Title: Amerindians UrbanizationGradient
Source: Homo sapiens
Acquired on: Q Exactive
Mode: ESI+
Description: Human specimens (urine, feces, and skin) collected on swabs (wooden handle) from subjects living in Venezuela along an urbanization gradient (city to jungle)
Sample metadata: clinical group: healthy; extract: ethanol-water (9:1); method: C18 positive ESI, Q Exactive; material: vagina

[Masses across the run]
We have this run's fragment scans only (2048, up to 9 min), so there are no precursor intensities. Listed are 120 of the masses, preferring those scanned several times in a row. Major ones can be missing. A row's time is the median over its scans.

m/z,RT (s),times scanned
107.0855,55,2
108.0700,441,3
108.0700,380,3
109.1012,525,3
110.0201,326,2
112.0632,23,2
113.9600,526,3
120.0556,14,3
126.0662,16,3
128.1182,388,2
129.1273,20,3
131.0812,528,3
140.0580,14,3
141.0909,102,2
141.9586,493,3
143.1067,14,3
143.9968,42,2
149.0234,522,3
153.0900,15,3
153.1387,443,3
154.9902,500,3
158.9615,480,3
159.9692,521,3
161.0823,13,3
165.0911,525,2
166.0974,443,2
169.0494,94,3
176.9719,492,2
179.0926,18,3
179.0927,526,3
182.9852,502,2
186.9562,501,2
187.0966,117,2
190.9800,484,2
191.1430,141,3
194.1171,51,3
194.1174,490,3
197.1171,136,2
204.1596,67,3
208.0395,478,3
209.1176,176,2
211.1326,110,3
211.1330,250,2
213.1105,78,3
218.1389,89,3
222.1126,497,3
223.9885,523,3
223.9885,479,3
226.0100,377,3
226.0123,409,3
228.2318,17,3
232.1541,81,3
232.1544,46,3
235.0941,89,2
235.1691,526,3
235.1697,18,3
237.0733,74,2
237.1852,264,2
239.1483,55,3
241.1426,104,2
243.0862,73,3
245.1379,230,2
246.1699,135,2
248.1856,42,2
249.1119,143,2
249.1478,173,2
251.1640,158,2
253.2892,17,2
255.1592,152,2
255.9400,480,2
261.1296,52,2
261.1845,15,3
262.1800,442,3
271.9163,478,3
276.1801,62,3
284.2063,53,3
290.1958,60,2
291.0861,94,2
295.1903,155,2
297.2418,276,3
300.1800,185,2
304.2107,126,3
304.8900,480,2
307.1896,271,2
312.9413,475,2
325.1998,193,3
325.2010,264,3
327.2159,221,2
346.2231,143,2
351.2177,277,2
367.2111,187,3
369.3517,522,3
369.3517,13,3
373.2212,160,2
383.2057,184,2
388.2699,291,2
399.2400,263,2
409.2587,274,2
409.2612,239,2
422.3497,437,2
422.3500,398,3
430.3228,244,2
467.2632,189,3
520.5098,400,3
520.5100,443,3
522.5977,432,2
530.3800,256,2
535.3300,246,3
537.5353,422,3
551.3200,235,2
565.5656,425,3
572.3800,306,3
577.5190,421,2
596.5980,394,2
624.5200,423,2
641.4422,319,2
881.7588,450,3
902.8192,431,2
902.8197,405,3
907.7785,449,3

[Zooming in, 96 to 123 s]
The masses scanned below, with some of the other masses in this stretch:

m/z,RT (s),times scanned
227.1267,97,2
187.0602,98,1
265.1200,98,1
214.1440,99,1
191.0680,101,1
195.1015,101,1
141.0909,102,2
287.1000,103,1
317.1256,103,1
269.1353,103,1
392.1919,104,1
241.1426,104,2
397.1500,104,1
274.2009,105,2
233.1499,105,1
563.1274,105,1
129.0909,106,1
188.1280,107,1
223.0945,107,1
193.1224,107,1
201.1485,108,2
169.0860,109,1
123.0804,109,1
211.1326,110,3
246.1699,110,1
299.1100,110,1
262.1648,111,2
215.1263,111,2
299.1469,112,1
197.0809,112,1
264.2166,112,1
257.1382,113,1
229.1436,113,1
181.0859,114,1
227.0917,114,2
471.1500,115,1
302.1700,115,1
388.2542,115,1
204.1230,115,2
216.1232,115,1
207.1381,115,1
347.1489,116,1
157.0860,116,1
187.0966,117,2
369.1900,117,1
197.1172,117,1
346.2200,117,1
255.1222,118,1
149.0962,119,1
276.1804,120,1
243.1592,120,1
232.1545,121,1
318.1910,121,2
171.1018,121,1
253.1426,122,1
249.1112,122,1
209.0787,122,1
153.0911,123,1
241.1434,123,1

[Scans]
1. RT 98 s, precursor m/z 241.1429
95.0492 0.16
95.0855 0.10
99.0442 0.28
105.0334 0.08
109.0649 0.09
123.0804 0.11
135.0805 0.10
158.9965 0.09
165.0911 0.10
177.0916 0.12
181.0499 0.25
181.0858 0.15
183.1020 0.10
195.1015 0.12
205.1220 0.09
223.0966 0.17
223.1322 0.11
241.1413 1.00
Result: Neutral losses: H2O to 223.1322, 2 H2O to 205.1220, C2H6O to 195.1015, C6H10O4 to 95.0855. Fragments with one fitting formula: 95.0855 C7H11+. Formula: undetermined. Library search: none.

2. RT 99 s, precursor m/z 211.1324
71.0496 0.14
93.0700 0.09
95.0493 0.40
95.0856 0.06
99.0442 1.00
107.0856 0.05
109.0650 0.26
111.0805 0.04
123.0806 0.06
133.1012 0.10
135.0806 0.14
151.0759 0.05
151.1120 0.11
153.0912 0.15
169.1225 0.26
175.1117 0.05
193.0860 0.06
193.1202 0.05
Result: Ion formula C12H19O3+; adduct and structure open.
Peak formulas, by exact mass:
- 175.1117 C12H15O+ (loss of 2 H2O)
- 169.1225 C10H17O2+ (loss of C2H2O)
- 153.0912 C9H13O2+ (loss of C3H6O)
- 151.1120 C10H15O+ (loss of C2H4O2)
- 151.0759 C9H11O2+ (loss of C3H8O)
- 111.0805 C7H11O+ (loss of C5H8O2)
- 109.0650 C7H9O+ (loss of C5H10O2)
- 107.0856 C8H11+ (loss of C4H8O3)
- 99.0442 C5H7O2+ (loss of C7H12O)
- 95.0856 C7H11+ (loss of C5H8O3)
- 95.0493 C6H7O+ (loss of C6H12O2)
- 93.0700 C7H9+ (loss of C5H10O3)
- 71.0496 C4H7O+ (loss of C8H12O2)

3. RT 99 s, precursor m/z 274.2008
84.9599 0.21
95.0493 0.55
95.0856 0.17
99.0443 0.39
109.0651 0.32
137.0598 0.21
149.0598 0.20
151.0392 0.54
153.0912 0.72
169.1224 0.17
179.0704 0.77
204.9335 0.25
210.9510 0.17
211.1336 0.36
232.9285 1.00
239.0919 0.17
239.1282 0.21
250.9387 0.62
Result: Ion formula C14H28NO4+; adduct and structure open. A better scan would help confirm this. Some main peaks are unassigned, so the spectrum may be mixed.

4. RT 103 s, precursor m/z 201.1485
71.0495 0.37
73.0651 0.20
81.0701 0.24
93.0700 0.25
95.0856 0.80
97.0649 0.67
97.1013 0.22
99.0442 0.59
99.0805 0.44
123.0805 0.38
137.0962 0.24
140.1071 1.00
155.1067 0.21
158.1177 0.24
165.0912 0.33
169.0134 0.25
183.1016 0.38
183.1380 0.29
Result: Ion C11H21O3+, likely [M+H]+ of C11H20O3; structure open.
Peak formulas, by exact mass:
- 183.1380 C11H19O2+ (loss of H2O)
- 155.1067 C9H15O2+ (loss of C2H6O)
- 137.0962 C9H13O+
- 99.0805 C6H11O+ (loss of C5H10O2)
- 99.0442 C5H7O2+ (loss of C6H14O)
- 97.1013 C7H13+ (loss of C4H8O3)
- 97.0649 C6H9O+ (loss of C5H12O2)
- 95.0856 C7H11+ (loss of C4H10O3)
- 93.0700 C7H9+
- 81.0701 C6H9+ (loss of C5H12O3)
- 73.0651 C4H9O+ (loss of C7H12O2)
- 71.0495 C4H7O+ (loss of C7H14O2)

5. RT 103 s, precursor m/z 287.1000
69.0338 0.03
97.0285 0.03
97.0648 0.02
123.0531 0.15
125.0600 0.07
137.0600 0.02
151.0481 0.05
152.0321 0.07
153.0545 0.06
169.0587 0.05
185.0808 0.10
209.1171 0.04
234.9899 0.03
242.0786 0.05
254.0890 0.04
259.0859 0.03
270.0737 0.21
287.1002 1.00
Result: Phenylacetylglutamine, NC(=O)CCC(NC(=O)Cc1ccccc1)C(=O)O or a close isomer (C13H16N2O4, [M+Na]+). Likely class: Carboxylic acids and derivatives.
Peak formulas, by exact mass:
- 287.1002 C13H16N2NaO4+ precursor
- 270.0737 C13H13NNaO4+ (loss of NH3)
- 242.0786 C12H13NNaO3+ (loss of CH3NO)
- 185.0808 C9H13O4+ (loss of C4H3N2Na)
- 169.0587 C5H10N2NaO3+ (loss of C8H6O)
- 153.0545 C8H9O3+ (loss of C5H7N2NaO)
- 152.0321 C5H7NNaO3+ (loss of C8H9NO)
- 151.0481 C5H8N2NaO2+ (loss of C8H8O2)
- 137.0600 C8H9O2+ (loss of C5H7N2NaO2)
- 125.0600 C7H9O2+ (loss of C6H7N2NaO2)
- 123.0531 C4H8N2NaO+ (loss of C9H8O3)
- 97.0648 C6H9O+ (loss of C7H7N2NaO3)
- 97.0285 C5H5O2+ (loss of C8H11N2NaO2)
- 69.0338 C4H5O+
Candidates for C13H16N2O4 [M+Na]+, with the chance of each:
- 0.33 Phenylacetylglutamine, NC(=O)CCC(NC(=O)Cc1ccccc1)C(=O)O
- 0.67 not listed

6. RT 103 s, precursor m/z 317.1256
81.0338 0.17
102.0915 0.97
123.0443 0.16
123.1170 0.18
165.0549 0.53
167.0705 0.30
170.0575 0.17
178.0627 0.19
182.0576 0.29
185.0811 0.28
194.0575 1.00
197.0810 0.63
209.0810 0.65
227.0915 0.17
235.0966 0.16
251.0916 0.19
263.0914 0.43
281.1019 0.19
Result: Ion C14H21O8+, likely [M+H]+ of C14H20O8; structure open.
Peak formulas, by exact mass:
- 281.1019 C14H17O6+ (loss of 2 H2O)
- 263.0914 C14H15O5+ (loss of 3 H2O)
- 251.0916 C13H15O5+
- 235.0966 C13H15O4+
- 227.0915 C11H15O5+ (loss of C3H6O3)
- 209.0810 C11H13O4+ (loss of C3H8O4)
- 197.0810 C10H13O4+ (loss of C4H8O4)
- 194.0575 C10H10O4+•
- 185.0811 C9H13O4+ (loss of C5H8O4)
- 182.0576 C9H10O4+•
- 178.0627 C10H10O3+•
- 170.0575 C8H10O4+•
- 167.0705 C9H11O3+ (loss of C5H10O5)
- 165.0549 C9H9O3+ (loss of C5H12O5)
- 123.1170 C9H15+ (loss of C5H6O8)
- 123.0443 C7H7O2+ (loss of C7H14O6)
- 81.0338 C5H5O+

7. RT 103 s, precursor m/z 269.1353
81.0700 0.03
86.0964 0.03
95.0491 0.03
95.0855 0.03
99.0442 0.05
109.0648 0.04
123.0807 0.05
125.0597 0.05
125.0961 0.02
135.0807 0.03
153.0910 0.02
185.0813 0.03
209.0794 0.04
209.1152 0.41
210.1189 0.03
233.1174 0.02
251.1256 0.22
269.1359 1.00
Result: Ion formula C12H22NaO5+; adduct and structure open. This ion alone may not settle the call.
Peak formulas, by exact mass:
- 269.1359 C12H22NaO5+ precursor
- 251.1256 C12H20NaO4+ (loss of H2O)
- 209.1152 C10H18NaO3+ (loss of C2H4O2)
- 209.0794 C9H14NaO4+ (loss of C3H8O)
- 185.0813 C9H13O4+
- 153.0910 C9H13O2+
- 125.0597 C7H9O2+
- 109.0648 C7H9O+
- 99.0442 C5H7O2+ (loss of C7H15NaO3)
- 95.0855 C7H11+ (loss of C5H11NaO5)
- 95.0491 C6H7O+
- 81.0700 C6H9+ (loss of C6H13NaO5)

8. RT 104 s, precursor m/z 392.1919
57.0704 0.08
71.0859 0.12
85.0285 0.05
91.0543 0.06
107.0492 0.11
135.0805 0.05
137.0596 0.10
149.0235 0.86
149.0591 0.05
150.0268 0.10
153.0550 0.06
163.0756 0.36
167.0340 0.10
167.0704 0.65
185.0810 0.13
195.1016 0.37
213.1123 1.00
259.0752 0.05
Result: Tentatively Dihydrosyringin, COc1cc(CCCO)cc(OC)c1OC1OC(CO)C(O)C(O)C1O or a related isomer (C17H26O9, [M+NH4]+). Likely class: Organooxygen compounds.
Peak formulas, by exact mass:
- 213.1123 C11H17O4+ (loss of C6H13NO5)
- 195.1016 C11H15O3+ (loss of C6H15NO6)
- 185.0810 C9H13O4+
- 167.0704 C9H11O3+
- 167.0340 C8H7O4+
- 163.0756 C10H11O2+
- 153.0550 C8H9O3+
- 149.0591 C9H9O2+
- 149.0235 C8H5O3+
- 137.0596 C8H9O2+
- 107.0492 C7H7O+
- 91.0543 C7H7+
- 85.0285 C4H5O2+
- 71.0859 C5H11+
- 57.0704 C4H9+

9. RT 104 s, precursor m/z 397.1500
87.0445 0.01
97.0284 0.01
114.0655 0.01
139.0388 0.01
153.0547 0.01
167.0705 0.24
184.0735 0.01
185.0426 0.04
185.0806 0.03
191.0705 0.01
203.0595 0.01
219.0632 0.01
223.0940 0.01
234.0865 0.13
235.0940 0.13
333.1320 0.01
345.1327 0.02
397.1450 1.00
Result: Ion C17H26NaO9+, likely [M+Na]+ of C17H26O9; structure open. Likely class: Organooxygen compounds.
Peak formulas, by exact mass:
- 397.1450 C17H26NaO9+ precursor
- 235.0940 C11H16NaO4+ (loss of C6H10O5)
- 234.0865 C11H15NaO4+•
- 191.0705 C11H11O3+
- 185.0806 C9H13O4+
- 185.0426 C6H10NaO5+
- 167.0705 C9H11O3+
- 153.0547 C8H9O3+
Candidates for C17H26O9 [M+Na]+, with the chance of each:
- 0.23 Dihydrosyringin, COc1cc(CCCO)cc(OC)c1OC1OC(CO)C(O)C(O)C1O
- 0.77 not listed

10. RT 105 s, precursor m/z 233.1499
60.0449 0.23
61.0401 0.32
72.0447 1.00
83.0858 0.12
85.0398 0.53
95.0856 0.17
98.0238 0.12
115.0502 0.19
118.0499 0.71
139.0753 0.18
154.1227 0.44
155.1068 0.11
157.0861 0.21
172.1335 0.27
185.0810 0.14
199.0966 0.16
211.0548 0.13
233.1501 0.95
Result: Ion formula C10H21N2O4+; adduct and structure open.
Peak formulas, by exact mass:
- 233.1501 C10H21N2O4+ precursor
- 172.1335 C9H18NO2+ (loss of CH3NO2)
- 157.0861 C8H13O3+ (loss of C2H8N2O)
- 155.1068 C9H15O2+ (loss of CH6N2O2)
- 154.1227 C9H16NO+ (loss of CH5NO3)
- 139.0753 C8H11O2+
- 118.0499 C4H8NO3+ (loss of C6H13NO)
- 115.0502 C4H7N2O2+ (loss of C6H14O2)
- 98.0238 C4H4NO2+
- 95.0856 C7H11+ (loss of C3H10N2O4)
- 85.0398 C3H5N2O+ (loss of C7H16O3)
- 83.0858 C6H11+ (loss of C4H10N2O4)
- 72.0447 C3H6NO+ (loss of C7H15NO3)
- 60.0449 C2H6NO+ (loss of C8H15NO3)

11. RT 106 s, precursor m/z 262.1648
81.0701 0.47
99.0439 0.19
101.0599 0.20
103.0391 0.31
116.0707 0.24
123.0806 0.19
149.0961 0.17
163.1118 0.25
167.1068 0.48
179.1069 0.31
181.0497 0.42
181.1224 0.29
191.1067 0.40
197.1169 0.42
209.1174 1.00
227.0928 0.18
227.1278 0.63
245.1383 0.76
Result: Ion formula C12H24NO5+; adduct and structure open.
Peak formulas, by exact mass:
- 245.1383 C12H21O5+ (loss of NH3)
- 227.1278 C12H19O4+ (loss of H2O + NH3)
- 209.1174 C12H17O3+ (loss of 2 H2O + NH3)
- 197.1169 C11H17O3+
- 191.1067 C12H15O2+
- 181.1224 C11H17O2+
- 179.1069 C11H15O2+
- 167.1068 C10H15O2+
- 163.1118 C11H15O+
- 149.0961 C10H13O+
- 103.0391 C4H7O3+ (loss of C8H17NO2)
- 101.0599 C5H9O2+ (loss of C7H15NO3)
- 99.0439 C5H7O2+ (loss of C7H17NO3)
- 81.0701 C6H9+ (loss of C6H15NO5)

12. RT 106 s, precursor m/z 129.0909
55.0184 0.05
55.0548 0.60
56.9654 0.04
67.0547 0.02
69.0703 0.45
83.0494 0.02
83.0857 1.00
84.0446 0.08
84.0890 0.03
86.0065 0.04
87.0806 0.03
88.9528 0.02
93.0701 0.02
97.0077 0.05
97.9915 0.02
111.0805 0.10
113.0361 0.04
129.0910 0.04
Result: Ion C7H13O2+, likely [M+H]+ of C7H12O2; structure open.
Peak formulas, by exact mass:
- 129.0910 C7H13O2+ precursor
- 111.0805 C7H11O+ (loss of H2O)
- 83.0857 C6H11+ (loss of CH2O2)
- 69.0703 C5H9+ (loss of C2H4O2)
- 55.0548 C4H7+ (loss of C3H6O2)
- 55.0184 C3H3O+ (loss of C4H10O)
Candidates for C7H12O2 [M+H]+, with the chance of each:
- 0.04 CCC1CCCC(=O)O1
- 0.04 4-butan-2-yloxetan-2-one, CCC(C)C1CC(=O)O1
- 0.04 CC1CCC(=O)OC1C
- 0.88 not listed

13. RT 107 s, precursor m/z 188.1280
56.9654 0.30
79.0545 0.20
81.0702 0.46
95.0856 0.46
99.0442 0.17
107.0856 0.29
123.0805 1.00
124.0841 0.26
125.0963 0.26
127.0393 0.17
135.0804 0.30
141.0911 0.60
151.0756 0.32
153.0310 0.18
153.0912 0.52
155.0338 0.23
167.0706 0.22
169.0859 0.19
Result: Ion C9H18NO3+, likely [M+NH4]+ of C9H14O3; structure open.
Peak formulas, by exact mass:
- 153.0912 C9H13O2+ (loss of H2O + NH3)
- 141.0911 C8H13O2+ (loss of CH5NO)
- 107.0856 C8H11+
- 99.0442 C5H7O2+ (loss of C4H11NO)
- 95.0856 C7H11+ (loss of C2H7NO3)
- 81.0702 C6H9+ (loss of C3H9NO3)
- 79.0545 C6H7+

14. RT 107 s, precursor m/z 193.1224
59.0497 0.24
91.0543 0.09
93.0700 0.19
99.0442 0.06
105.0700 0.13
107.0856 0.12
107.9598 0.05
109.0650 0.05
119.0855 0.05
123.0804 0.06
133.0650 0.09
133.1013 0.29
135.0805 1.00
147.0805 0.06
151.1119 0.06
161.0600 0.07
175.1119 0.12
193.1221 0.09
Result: Ion formula C12H17O2+; adduct and structure open.
Peak formulas, by exact mass:
- 193.1221 C12H17O2+ precursor
- 175.1119 C12H15O+ (loss of H2O)
- 151.1119 C10H15O+ (loss of C2H2O)
- 147.0805 C10H11O+ (loss of C2H6O)
- 133.0650 C9H9O+ (loss of C3H8O)
- 119.0855 C9H11+ (loss of C3H6O2)
- 109.0650 C7H9O+ (loss of C5H8O)
- 107.0856 C8H11+ (loss of C4H6O2)
- 105.0700 C8H9+ (loss of C4H8O2)
- 99.0442 C5H7O2+ (loss of C7H10)
- 93.0700 C7H9+ (loss of C5H8O2)
- 91.0543 C7H7+ (loss of C5H10O2)
- 59.0497 C3H7O+ (loss of C9H10O)

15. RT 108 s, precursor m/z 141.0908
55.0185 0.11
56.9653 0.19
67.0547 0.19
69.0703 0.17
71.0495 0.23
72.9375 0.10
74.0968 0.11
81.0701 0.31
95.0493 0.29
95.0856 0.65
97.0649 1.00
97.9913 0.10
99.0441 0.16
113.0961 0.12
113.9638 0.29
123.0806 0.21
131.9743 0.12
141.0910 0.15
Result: Ion formula C8H13O2+; adduct and structure open.
Peak formulas, by exact mass:
- 141.0910 C8H13O2+ precursor
- 113.0961 C7H13O+ (loss of CO)
- 99.0441 C5H7O2+ (loss of C3H6)
- 97.0649 C6H9O+ (loss of C2H4O)
- 95.0856 C7H11+ (loss of CH2O2)
- 95.0493 C6H7O+ (loss of C2H6O)
- 81.0701 C6H9+ (loss of C2H4O2)
- 71.0495 C4H7O+ (loss of C4H6O)
- 69.0703 C5H9+ (loss of C3H4O2)
- 67.0547 C5H7+ (loss of C3H6O2)
- 55.0185 C3H3O+ (loss of C5H10O)

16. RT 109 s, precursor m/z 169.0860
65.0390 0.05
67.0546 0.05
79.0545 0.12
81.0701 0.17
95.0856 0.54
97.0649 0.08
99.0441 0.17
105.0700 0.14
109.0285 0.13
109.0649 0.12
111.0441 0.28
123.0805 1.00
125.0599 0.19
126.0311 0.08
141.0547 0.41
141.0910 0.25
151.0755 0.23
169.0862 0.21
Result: Ion formula C9H13O3+; adduct and structure open.
Peak formulas, by exact mass:
- 169.0862 C9H13O3+ precursor
- 151.0755 C9H11O2+ (loss of H2O)
- 141.0910 C8H13O2+ (loss of CO)
- 141.0547 C7H9O3+ (loss of C2H4)
- 125.0599 C7H9O2+ (loss of C2H4O)
- 111.0441 C6H7O2+ (loss of C3H6O)
- 109.0649 C7H9O+ (loss of C2H4O2)
- 109.0285 C6H5O2+ (loss of C3H8O)
- 105.0700 C8H9+ (loss of CH2O2 + H2O)
- 99.0441 C5H7O2+ (loss of C4H6O)
- 97.0649 C6H9O+ (loss of C3H4O2)
- 95.0856 C7H11+ (loss of C2H2O3)
- 81.0701 C6H9+ (loss of C3H4O3)
- 79.0545 C6H7+ (loss of C3H6O3)
- 67.0546 C5H7+ (loss of C4H6O3)
- 65.0390 C5H5+ (loss of C4H8O3)

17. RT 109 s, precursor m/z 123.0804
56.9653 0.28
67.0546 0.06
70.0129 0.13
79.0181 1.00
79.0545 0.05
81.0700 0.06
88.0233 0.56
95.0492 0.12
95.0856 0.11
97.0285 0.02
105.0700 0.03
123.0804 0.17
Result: Ion C8H11O+, likely [M+H]+ of C8H10O; structure open.
Peak formulas, by exact mass:
- 95.0856 C7H11+ (loss of CO)
- 95.0492 C6H7O+ (loss of C2H4)
- 81.0700 C6H9+ (loss of C2H2O)
- 79.0545 C6H7+ (loss of C2H4O)
- 79.0181 C5H3O+ (loss of C3H8)
- 67.0546 C5H7+ (loss of C3H4O)

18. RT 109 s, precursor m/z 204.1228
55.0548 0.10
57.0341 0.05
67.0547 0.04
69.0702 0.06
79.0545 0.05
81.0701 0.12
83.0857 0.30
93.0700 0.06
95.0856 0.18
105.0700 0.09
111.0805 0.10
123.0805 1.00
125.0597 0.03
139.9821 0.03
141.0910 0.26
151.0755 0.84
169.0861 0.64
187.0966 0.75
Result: Ion C9H18NO4+, likely [M+NH4]+ of C9H14O4; structure open.
Peak formulas, by exact mass:
- 187.0966 C9H15O4+ (loss of NH3)
- 169.0861 C9H13O3+ (loss of H2O + NH3)
- 151.0755 C9H11O2+ (loss of 2 H2O + NH3)
- 141.0910 C8H13O2+ (loss of CH5NO2)
- 111.0805 C7H11O+ (loss of C2H7NO3)
- 105.0700 C8H9+
- 95.0856 C7H11+ (loss of C2H7NO4)
- 93.0700 C7H9+
- 83.0857 C6H11+ (loss of C3H7NO4)
- 81.0701 C6H9+ (loss of C3H9NO4)
- 79.0545 C6H7+
- 69.0702 C5H9+ (loss of C4H9NO4)
- 67.0547 C5H7+ (loss of C4H11NO4)
- 57.0341 C3H5O+ (loss of C6H13NO3)
- 55.0548 C4H7+ (loss of C5H11NO4)

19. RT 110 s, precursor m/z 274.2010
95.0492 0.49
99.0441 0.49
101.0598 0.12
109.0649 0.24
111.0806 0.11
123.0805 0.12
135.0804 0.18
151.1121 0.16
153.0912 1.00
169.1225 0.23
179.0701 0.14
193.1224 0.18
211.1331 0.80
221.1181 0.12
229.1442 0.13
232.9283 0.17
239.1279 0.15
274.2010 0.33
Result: Ion formula C14H28NO4+; adduct and structure open. A better scan would help confirm this.
Peak formulas, by exact mass:
- 274.2010 C14H28NO4+ precursor
- 229.1442 C12H21O4+ (loss of C2H7N)
- 211.1331 C12H19O3+
- 193.1224 C12H17O2+
- 169.1225 C10H17O2+ (loss of C4H11NO2)
- 111.0806 C7H11O+ (loss of C7H17NO3)
- 109.0649 C7H9O+
- 101.0598 C5H9O2+ (loss of C9H19NO2)
- 99.0441 C5H7O2+ (loss of C9H21NO2)
- 95.0492 C6H7O+

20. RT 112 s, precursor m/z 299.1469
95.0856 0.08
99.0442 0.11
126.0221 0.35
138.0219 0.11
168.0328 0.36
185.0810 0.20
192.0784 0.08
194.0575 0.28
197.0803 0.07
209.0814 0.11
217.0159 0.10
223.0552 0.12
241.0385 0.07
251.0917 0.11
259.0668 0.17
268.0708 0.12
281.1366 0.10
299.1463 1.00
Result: Best ion formula, uncertain: C13H24NaO6+. Some main peaks are unassigned, so the spectrum may be mixed.

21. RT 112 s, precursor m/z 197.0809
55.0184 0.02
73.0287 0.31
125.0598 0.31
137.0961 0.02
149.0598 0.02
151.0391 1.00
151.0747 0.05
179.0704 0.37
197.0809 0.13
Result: Ion formula C10H13O4+; adduct and structure open.
Peak formulas, by exact mass:
- 197.0809 C10H13O4+ precursor
- 179.0704 C10H11O3+ (loss of H2O)
- 151.0747 C9H11O2+ (loss of CH2O2)
- 151.0391 C8H7O3+ (loss of C2H6O)
- 125.0598 C7H9O2+ (loss of C3H4O2)
- 73.0287 C3H5O2+ (loss of C7H8O2)

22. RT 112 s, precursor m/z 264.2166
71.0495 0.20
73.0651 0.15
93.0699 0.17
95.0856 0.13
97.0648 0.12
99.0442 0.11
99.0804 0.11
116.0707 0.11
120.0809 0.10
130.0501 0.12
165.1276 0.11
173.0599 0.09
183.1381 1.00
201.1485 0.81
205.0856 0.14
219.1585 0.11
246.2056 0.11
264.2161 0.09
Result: Best ion formula, uncertain: C13H30NO4+.
Peak formulas, by exact mass:
- 264.2161 C13H30NO4+ precursor
- 246.2056 C13H28NO3+ (loss of H2O)
- 219.1585 C11H23O4+ (loss of C2H7N)
- 201.1485 C11H21O3+
- 183.1381 C11H19O2+
- 165.1276 C11H17O+
- 99.0804 C6H11O+
- 99.0442 C5H7O2+
- 97.0648 C6H9O+
- 95.0856 C7H11+
- 93.0699 C7H9+
- 73.0651 C4H9O+ (loss of C9H21NO3)
- 71.0495 C4H7O+

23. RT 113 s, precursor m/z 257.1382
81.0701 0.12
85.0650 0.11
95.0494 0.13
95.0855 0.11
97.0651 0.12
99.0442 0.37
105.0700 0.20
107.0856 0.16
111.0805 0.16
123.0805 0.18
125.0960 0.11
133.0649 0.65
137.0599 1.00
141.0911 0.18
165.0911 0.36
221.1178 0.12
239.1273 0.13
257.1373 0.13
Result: Ion C13H21O5+, likely [M+H]+ of C13H20O5; structure open.
Peak formulas, by exact mass:
- 257.1373 C13H21O5+ precursor
- 239.1273 C13H19O4+ (loss of H2O)
- 221.1178 C13H17O3+ (loss of 2 H2O)
- 165.0911 C10H13O2+ (loss of C3H8O3)
- 141.0911 C8H13O2+ (loss of C5H8O3)
- 137.0599 C8H9O2+ (loss of C5H12O3)
- 133.0649 C9H9O+
- 111.0805 C7H11O+ (loss of C6H10O4)
- 107.0856 C8H11+ (loss of C5H10O5)
- 105.0700 C8H9+ (loss of C5H12O5)
- 99.0442 C5H7O2+ (loss of C8H14O3)
- 97.0651 C6H9O+ (loss of C7H12O4)
- 95.0855 C7H11+ (loss of C6H10O5)
- 95.0494 C6H7O+ (loss of C7H14O4)
- 85.0650 C5H9O+ (loss of C8H12O4)
- 81.0701 C6H9+ (loss of C7H12O5)

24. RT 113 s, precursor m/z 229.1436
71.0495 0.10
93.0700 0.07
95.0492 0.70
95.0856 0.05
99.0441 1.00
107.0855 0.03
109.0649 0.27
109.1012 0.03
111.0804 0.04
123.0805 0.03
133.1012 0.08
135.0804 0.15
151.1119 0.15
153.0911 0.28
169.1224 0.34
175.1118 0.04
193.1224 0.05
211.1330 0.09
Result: Ion C12H21O4+, likely [M+H]+ of C12H20O4; structure open.
Peak formulas, by exact mass:
- 211.1330 C12H19O3+ (loss of H2O)
- 193.1224 C12H17O2+ (loss of 2 H2O)
- 175.1118 C12H15O+ (loss of 3 H2O)
- 169.1224 C10H17O2+ (loss of C2H4O2)
- 153.0911 C9H13O2+ (loss of C3H8O2)
- 151.1119 C10H15O+ (loss of C2H6O3)
- 111.0804 C7H11O+ (loss of C5H10O3)
- 109.0649 C7H9O+ (loss of C5H12O3)
- 99.0441 C5H7O2+ (loss of C7H14O2)
- 95.0856 C7H11+ (loss of C5H10O4)
- 95.0492 C6H7O+ (loss of C6H14O3)
- 93.0700 C7H9+ (loss of C5H12O4)
- 71.0495 C4H7O+ (loss of C8H14O3)

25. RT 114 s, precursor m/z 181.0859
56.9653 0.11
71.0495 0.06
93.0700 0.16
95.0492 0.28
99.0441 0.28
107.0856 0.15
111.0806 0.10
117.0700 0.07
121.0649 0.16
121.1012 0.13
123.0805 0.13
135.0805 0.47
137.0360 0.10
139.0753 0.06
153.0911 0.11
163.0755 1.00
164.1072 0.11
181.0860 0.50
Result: Ion formula C10H13O3+; adduct and structure open.
Peak formulas, by exact mass:
- 181.0860 C10H13O3+ precursor
- 163.0755 C10H11O2+ (loss of H2O)
- 153.0911 C9H13O2+ (loss of CO)
- 139.0753 C8H11O2+ (loss of C2H2O)
- 121.0649 C8H9O+ (loss of C2H4O2)
- 117.0700 C9H9+ (loss of CH2O2 + H2O)
- 111.0806 C7H11O+ (loss of C3H2O2)
- 107.0856 C8H11+ (loss of C2H2O3)
- 99.0441 C5H7O2+ (loss of C5H6O)
- 95.0492 C6H7O+ (loss of C4H6O2)
- 93.0700 C7H9+ (loss of C3H4O3)
- 71.0495 C4H7O+ (loss of C6H6O2)

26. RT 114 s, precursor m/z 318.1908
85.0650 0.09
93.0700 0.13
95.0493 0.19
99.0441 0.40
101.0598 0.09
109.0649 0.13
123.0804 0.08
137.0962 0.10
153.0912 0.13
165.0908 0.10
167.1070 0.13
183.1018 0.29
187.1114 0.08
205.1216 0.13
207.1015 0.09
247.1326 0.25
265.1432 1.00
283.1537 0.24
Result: Ion C15H28NO6+, likely [M+NH4]+ of C15H24O6; structure open.
Peak formulas, by exact mass:
- 283.1537 C15H23O5+ (loss of H2O + NH3)
- 265.1432 C15H21O4+ (loss of 2 H2O + NH3)
- 247.1326 C15H19O3+
- 207.1015 C12H15O3+
- 205.1216 C13H17O2+
- 187.1114 C13H15O+
- 183.1018 C10H15O3+ (loss of C5H13NO3)
- 167.1070 C10H15O2+ (loss of C5H13NO4)
- 165.0908 C10H13O2+
- 153.0912 C9H13O2+ (loss of C6H15NO4)
- 137.0962 C9H13O+ (loss of C6H15NO5)
- 109.0649 C7H9O+
- 101.0598 C5H9O2+
- 99.0441 C5H7O2+
- 95.0493 C6H7O+
- 93.0700 C7H9+
- 85.0650 C5H9O+

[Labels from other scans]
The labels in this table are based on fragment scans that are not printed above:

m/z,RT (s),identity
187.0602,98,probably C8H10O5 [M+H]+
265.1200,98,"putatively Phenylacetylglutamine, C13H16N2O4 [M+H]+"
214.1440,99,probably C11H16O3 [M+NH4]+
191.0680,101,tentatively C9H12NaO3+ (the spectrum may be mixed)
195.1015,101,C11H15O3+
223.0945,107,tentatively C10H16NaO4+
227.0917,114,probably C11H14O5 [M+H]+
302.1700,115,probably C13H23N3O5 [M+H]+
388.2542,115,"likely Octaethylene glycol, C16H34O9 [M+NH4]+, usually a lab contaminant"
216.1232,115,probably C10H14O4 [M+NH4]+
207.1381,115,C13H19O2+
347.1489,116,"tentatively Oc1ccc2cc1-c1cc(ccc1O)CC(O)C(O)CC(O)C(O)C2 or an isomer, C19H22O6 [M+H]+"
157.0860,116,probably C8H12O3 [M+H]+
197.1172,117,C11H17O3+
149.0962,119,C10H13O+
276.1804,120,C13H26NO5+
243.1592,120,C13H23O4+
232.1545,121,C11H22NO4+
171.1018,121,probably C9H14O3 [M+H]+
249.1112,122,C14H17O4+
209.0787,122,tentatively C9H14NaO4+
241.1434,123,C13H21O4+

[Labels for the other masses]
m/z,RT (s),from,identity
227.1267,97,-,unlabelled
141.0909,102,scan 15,C8H13O2+
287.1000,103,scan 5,"Phenylacetylglutamine or an isomer, C13H16N2O4 [M+Na]+"
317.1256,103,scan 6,probably C14H20O8 [M+H]+
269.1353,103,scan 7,probably C12H22NaO5+
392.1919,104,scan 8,"tentatively Dihydrosyringin or an isomer, C17H26O9 [M+NH4]+"
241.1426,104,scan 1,unlabelled
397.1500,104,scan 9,probably C17H26O9 [M+Na]+
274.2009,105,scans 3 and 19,probably C14H28NO4+ (the spectrum may be mixed)
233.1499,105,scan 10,C10H21N2O4+
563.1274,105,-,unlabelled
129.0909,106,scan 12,probably C7H12O2 [M+H]+
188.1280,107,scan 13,probably C9H14O3 [M+NH4]+
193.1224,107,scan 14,C12H17O2+
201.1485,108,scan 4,probably C11H20O3 [M+H]+
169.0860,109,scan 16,C9H13O3+
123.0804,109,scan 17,probably C8H10O [M+H]+
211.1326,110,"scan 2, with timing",probably [M+H-H2O]+ of the molecule that gives 229.1436 (C12H20O4)
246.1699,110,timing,probably [M+NH4]+ of the molecule that gives 229.1436 (C12H20O4)
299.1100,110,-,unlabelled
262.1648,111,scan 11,C12H24NO5+
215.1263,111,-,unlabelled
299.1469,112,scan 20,tentatively C13H24NaO6+ (the spectrum may be mixed)
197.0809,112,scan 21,C10H13O4+
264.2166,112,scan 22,tentatively C13H30NO4+
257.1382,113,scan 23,probably C13H20O5 [M+H]+
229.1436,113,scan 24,probably C12H20O4 [M+H]+
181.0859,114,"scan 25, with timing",probably [M+H-H2O]+ of the molecule that gives 216.1232 (C10H14O4)
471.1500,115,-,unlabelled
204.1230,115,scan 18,probably C9H14O4 [M+NH4]+
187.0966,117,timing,probably [M+H]+ of the molecule that gives 204.1230 (C9H14O4)
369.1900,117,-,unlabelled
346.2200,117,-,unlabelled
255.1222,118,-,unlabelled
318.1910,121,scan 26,probably C15H24O6 [M+NH4]+
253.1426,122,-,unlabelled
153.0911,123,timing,probably [M+H-H2O]+ of the molecule that gives 171.1018 (C9H14O3)

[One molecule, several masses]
- At 113 s, 3 masses probably come from one molecule, C12H20O4: 229.1436 [M+H]+, 246.1699 [M+NH4]+ and 211.1326 [M+H-H2O]+.
- At 115 s, 2 masses probably come from one molecule, C9H14O4: 204.1230 [M+NH4]+ and 187.0966 [M+H]+.
- At 115 s, 2 masses probably come from one molecule, C10H14O4: 216.1232 [M+NH4]+ and 181.0859 [M+H-H2O]+.
- At 121 s, 2 masses probably come from one molecule, C9H14O3: 171.1018 [M+H]+ and 153.0911 [M+H-H2O]+.